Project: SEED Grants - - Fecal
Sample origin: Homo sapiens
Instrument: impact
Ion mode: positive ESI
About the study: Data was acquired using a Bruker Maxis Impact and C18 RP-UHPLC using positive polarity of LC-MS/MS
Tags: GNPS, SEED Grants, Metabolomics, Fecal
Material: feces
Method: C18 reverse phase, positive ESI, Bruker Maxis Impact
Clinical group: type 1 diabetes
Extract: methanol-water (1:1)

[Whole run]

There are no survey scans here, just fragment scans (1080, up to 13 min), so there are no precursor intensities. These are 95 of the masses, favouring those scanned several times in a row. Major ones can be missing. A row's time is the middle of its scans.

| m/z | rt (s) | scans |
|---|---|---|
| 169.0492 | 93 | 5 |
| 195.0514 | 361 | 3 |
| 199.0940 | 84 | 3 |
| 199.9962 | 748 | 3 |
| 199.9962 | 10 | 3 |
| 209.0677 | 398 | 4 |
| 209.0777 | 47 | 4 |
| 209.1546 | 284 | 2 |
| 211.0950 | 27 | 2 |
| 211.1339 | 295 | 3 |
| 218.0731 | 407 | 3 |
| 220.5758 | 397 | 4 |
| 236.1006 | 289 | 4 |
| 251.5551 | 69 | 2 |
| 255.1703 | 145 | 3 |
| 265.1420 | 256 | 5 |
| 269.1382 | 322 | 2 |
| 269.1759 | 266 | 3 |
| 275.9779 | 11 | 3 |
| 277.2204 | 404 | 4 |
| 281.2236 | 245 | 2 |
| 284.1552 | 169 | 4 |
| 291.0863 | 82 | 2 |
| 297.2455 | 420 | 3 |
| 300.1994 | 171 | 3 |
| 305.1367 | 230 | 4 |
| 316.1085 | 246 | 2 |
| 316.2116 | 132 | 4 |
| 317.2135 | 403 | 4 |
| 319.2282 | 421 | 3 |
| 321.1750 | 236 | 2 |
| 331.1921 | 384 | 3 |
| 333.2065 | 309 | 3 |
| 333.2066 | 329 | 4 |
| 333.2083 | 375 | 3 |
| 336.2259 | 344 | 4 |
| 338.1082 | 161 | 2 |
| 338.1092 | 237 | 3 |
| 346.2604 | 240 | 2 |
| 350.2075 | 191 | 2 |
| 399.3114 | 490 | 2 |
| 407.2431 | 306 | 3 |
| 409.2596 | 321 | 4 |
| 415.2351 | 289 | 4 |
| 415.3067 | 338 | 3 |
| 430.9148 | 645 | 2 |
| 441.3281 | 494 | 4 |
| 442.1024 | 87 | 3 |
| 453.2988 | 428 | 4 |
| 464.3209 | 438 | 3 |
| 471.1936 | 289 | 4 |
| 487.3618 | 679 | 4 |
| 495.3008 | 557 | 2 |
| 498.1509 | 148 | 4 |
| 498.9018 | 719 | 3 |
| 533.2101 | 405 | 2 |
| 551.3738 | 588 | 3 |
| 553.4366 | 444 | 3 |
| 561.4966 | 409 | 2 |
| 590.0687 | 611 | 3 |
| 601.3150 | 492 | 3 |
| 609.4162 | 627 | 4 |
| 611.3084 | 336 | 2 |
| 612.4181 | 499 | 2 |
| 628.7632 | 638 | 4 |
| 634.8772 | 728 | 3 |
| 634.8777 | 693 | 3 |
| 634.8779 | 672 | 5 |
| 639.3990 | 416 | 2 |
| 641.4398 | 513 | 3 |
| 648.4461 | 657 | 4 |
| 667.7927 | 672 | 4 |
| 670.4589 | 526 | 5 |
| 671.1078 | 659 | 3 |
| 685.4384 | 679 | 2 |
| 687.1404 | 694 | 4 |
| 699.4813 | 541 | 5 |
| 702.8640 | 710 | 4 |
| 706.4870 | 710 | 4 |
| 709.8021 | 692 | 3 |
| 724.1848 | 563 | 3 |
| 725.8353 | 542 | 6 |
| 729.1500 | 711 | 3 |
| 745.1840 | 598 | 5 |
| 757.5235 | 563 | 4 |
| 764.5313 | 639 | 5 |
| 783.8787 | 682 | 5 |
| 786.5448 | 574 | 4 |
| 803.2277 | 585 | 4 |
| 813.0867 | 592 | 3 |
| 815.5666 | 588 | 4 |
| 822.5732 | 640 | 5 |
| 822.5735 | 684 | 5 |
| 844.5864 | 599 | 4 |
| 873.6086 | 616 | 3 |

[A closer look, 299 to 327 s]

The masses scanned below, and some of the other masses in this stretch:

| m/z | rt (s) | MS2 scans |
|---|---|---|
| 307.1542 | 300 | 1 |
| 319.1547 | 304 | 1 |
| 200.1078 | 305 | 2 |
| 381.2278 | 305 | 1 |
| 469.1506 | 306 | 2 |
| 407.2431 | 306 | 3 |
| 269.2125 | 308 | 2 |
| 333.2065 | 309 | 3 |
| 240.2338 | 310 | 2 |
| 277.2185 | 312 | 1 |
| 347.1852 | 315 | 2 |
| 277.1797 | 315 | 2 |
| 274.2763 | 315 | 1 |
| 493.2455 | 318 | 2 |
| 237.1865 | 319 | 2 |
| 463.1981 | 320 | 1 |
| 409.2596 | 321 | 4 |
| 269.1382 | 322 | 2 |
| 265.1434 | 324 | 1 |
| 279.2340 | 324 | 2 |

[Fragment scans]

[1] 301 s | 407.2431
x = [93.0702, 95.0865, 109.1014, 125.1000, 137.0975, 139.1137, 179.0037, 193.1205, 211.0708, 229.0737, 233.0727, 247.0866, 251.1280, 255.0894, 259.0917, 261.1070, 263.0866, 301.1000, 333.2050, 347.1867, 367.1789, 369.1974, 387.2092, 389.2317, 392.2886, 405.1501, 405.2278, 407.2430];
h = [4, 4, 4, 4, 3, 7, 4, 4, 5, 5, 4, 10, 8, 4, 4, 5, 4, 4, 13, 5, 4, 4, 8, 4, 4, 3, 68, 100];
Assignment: Low-mass fragments fit 139.1137 C9H15O+, 95.0865 C7H11+.

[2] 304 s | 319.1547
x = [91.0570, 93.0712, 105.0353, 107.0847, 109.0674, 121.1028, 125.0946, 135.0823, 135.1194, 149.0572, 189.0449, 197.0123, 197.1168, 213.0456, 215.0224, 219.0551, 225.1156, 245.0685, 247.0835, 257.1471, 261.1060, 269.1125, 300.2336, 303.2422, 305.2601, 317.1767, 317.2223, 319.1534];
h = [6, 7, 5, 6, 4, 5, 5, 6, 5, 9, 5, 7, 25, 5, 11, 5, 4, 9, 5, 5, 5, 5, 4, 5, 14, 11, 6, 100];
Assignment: Ion formula probably C18H23O5+.

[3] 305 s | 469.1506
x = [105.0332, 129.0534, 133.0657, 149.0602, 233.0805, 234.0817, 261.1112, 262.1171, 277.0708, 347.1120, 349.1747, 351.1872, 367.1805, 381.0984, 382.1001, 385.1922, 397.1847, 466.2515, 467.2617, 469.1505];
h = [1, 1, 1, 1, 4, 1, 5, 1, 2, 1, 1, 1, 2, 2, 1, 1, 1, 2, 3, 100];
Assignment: Likely formula C23H26O9 ([M+Na]+, ion C23H26NaO9+). (p = 0.90).
Possible structures for C23H26O9 [M+Na]+ (probability): 22% O=C(OCCOCCOC(=O)c1ccccc1C(=O)OCCOCCO)c1ccccc1 (in silico); 78% none of these
Peak formulas, by exact mass: 105.0332 C7H5O+; 133.0657 C9H9O+; 149.0602 C9H9O2+; 469.1505 C23H26NaO9+ (precursor)

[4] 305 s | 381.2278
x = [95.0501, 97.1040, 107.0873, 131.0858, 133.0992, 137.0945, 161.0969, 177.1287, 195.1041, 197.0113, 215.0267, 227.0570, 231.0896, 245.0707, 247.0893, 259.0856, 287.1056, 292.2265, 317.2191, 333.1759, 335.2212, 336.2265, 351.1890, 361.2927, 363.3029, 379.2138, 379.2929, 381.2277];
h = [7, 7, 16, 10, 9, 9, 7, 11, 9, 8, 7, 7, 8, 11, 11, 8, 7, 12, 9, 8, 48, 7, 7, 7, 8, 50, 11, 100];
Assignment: Candidate ion formulas, none certain: C22H29N4O2+ 0.09. Losses from the precursor: CH2O2 to 335.2212. Low-mass fragments fit 107.0873 C8H11+.

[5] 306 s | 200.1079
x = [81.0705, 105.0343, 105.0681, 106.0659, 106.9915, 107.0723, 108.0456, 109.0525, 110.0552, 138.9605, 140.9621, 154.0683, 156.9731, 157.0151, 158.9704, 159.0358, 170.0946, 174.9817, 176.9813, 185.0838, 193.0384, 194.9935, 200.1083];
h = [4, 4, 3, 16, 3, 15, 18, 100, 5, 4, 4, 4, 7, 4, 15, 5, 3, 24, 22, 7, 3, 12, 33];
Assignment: Likely formula C13H13NO ([M+H]+, ion C13H14NO+). This scan alone may not settle the call. (p = 0.79).
Peak formulas, by exact mass: 105.0343 C7H5O+ (C6H9N lost); 106.0659 C7H8N+ (C6H6O lost); 108.0456 C6H6NO+ (C7H8 lost); 200.1083 C13H14NO+ (precursor)

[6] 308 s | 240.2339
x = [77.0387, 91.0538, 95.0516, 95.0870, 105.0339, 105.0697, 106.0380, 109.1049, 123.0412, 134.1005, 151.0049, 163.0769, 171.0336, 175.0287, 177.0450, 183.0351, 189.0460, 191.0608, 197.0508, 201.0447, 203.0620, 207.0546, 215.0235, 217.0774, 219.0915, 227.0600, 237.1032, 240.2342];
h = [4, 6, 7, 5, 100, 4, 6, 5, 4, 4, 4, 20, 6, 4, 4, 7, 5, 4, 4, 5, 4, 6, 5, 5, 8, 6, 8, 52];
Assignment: Ion formula probably C15H30NO+. This scan alone may not settle the call.

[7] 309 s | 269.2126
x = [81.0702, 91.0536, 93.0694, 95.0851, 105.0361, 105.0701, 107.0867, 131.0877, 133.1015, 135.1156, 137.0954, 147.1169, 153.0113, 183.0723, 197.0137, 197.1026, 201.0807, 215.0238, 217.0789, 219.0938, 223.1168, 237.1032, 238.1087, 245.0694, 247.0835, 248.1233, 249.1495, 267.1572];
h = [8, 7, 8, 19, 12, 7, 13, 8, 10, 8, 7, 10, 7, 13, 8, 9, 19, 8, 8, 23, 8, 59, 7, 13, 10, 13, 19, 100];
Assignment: Low-mass fragments fit 107.0867 C8H11+.

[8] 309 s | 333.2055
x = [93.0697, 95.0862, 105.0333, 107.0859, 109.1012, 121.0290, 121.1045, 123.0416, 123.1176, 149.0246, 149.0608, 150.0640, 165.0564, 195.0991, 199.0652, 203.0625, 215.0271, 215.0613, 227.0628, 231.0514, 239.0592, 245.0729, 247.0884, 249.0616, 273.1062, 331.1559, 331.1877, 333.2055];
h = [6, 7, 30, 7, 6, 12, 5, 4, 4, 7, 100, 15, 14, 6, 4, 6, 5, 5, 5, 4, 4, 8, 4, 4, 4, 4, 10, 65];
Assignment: Candidate ion formulas, none certain: C20H29O4+ 0.55. If right, neutral C20H28O4, [M+H]+. If C20H29O4+: assigned ions: 165.0564 C9H9O3+, 149.0608 C9H9O2+, 149.0246 C8H5O3+, 121.0290 C7H5O2+, 109.1012 C8H13+, 107.0859 C8H11+, 105.0333 C7H5O+, 95.0862 C7H11+, 93.0697 C7H9+.

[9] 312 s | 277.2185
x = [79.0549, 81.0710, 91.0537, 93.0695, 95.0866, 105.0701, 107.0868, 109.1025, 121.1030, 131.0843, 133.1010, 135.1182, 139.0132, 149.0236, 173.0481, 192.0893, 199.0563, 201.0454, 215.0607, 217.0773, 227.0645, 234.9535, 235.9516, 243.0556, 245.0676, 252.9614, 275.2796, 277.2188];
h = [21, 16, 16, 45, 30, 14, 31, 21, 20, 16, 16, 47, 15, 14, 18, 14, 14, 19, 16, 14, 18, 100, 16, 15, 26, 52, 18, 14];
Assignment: Ion formula probably C18H29O2+.

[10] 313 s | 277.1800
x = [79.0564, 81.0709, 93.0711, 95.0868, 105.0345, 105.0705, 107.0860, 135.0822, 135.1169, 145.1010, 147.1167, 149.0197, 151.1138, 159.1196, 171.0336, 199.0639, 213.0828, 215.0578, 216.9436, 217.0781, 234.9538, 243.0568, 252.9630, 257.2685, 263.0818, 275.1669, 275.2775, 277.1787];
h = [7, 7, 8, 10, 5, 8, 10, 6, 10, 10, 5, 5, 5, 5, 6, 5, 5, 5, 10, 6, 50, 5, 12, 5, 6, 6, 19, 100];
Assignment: Low-mass fragments fit 151.1138 C10H15O+, 95.0868 C7H11+, 93.0711 C7H9+, 81.0709 C6H9+.

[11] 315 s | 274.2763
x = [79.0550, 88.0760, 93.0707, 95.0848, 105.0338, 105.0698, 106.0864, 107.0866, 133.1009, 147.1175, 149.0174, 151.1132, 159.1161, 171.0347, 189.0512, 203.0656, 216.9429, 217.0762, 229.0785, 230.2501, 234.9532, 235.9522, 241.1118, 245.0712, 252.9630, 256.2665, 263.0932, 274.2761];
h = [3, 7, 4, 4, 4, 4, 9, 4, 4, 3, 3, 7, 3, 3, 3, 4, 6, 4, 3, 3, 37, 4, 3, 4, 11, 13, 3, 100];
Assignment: Ion formula probably C16H36NO2+. This scan alone may not settle the call.

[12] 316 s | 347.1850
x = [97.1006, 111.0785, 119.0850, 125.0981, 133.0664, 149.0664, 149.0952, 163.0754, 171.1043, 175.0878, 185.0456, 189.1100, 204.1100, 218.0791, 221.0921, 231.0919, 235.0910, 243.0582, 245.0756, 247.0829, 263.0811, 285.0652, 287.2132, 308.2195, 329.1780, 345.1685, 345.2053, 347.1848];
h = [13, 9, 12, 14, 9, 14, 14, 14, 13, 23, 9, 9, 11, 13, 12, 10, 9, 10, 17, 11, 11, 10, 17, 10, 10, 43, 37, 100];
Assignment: Ion formula probably C20H27O5+.

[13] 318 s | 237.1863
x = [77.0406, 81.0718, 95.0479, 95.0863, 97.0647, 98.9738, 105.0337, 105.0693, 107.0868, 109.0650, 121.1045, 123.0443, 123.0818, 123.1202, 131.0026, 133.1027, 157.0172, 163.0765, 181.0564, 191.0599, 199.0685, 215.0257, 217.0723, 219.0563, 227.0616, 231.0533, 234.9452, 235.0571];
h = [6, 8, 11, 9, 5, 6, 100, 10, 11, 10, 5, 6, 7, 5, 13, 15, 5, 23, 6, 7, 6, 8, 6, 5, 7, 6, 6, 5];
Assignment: Ion formula probably C15H25O2+. (p = 0.86).
Peak formulas, by exact mass: 77.0406 C6H5+; 81.0718 C6H9+; 95.0479 C6H7O+; 95.0863 C7H11+; 97.0647 C6H9O+; 105.0337 C7H5O+; 105.0693 C8H9+; 107.0868 C8H11+; 109.0650 C7H9O+; 123.0443 C7H7O2+; 123.0818 C8H11O+; 133.1027 C10H13+

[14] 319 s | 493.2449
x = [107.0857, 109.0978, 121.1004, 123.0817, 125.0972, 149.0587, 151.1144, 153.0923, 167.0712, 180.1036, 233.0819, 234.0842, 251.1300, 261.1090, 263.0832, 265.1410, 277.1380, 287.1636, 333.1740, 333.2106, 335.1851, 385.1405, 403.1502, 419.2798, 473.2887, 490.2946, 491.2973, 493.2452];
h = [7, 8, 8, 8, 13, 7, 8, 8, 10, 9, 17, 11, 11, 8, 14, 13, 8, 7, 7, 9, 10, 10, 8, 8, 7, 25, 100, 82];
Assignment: Ion formula probably C24H38NaO9+. This ion alone may not settle the call.

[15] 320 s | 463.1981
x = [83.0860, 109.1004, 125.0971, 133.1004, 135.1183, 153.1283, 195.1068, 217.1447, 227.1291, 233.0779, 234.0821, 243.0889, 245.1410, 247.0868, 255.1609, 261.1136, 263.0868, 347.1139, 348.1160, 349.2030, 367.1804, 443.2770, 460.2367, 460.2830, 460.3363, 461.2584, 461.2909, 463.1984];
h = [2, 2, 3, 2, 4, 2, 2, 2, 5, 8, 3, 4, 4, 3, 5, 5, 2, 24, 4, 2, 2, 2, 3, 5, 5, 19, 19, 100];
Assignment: Likely formula C22H32O9 ([M+Na]+, ion C22H32NaO9+). This scan alone may not settle the call. (p = 0.78).
Peak formulas, by exact mass: 83.0860 C6H11+; 125.0971 C8H13O+; 135.1183 C10H15+; 153.1283 C10H17O+; 217.1447 C11H21O4+; 227.1291 C12H19O4+; 233.0779 C11H14NaO4+; 243.0889 C11H15O6+; 245.1410 C12H21O5+; 255.1609 C14H23O4+; 261.1136 C15H17O4+; 263.0868 C12H16NaO5+; 347.1139 C16H20NaO7+; 463.1984 C22H32NaO9+ (precursor)

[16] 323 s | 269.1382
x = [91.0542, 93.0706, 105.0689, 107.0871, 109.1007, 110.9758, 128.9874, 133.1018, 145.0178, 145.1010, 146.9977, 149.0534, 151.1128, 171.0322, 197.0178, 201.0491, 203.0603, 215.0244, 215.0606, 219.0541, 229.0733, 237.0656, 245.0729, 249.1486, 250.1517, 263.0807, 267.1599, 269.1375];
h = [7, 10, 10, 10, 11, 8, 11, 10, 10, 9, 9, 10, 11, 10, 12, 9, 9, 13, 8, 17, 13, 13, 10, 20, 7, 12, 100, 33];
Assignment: The ion is C14H21O5+. This scan alone may not settle the call. Much of the strong signal is not assigned to this ion.

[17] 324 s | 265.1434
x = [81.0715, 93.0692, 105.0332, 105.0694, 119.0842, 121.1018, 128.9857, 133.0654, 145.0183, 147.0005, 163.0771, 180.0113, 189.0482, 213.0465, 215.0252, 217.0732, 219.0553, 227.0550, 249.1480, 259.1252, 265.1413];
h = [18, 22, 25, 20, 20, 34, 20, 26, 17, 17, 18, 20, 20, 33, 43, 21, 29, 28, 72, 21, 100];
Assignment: Ion formula probably C15H21O4+.

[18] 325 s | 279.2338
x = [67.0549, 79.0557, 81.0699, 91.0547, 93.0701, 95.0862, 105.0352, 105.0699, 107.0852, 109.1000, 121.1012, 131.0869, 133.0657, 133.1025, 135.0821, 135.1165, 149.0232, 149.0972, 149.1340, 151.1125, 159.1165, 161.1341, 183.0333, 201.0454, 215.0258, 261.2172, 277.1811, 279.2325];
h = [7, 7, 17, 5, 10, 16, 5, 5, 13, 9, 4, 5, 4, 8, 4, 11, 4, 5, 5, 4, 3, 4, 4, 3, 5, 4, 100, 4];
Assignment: Ion formula probably C18H31O2+. Much of the strong signal is not assigned to this ion.

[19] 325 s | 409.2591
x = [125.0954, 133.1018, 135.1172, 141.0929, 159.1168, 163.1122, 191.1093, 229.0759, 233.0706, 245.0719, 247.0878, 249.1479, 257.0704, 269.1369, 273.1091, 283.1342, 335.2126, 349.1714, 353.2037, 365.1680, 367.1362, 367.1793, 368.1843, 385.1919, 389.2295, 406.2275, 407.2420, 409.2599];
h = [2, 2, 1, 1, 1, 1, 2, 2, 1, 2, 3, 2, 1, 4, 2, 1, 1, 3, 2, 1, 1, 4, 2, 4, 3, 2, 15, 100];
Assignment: Candidate ion formulas, none certain: C23H37O6+ 0.25. Low-mass fragments fit 141.0929 C8H13O2+.

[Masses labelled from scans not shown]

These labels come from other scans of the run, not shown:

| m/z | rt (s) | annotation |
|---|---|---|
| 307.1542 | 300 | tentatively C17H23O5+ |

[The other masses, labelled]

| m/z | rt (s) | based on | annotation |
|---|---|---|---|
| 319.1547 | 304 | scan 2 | tentatively C18H23O5+ |
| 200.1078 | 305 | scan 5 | probably C13H13NO [M+H]+ |
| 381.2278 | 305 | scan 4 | unlabelled |
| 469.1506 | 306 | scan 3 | probably C23H26O9 [M+Na]+ |
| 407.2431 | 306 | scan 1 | unlabelled |
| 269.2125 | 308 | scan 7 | unlabelled |
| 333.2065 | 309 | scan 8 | unlabelled |
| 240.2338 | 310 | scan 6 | tentatively C15H30NO+ |
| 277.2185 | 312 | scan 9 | tentatively C18H29O2+ |
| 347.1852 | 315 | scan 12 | tentatively C20H27O5+ |
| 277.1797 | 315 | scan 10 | unlabelled |
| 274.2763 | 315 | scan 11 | tentatively C16H36NO2+ |
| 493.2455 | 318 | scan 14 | tentatively C24H38NaO9+ |
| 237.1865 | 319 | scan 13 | tentatively C15H25O2+ |
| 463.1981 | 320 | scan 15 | probably C22H32O9 [M+Na]+ |
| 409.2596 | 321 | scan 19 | unlabelled |
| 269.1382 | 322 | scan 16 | probably C14H21O5+ (the spectrum may be mixed) |
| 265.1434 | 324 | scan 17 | tentatively C15H21O4+ |
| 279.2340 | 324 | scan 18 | tentatively C18H31O2+ (the spectrum may be mixed) |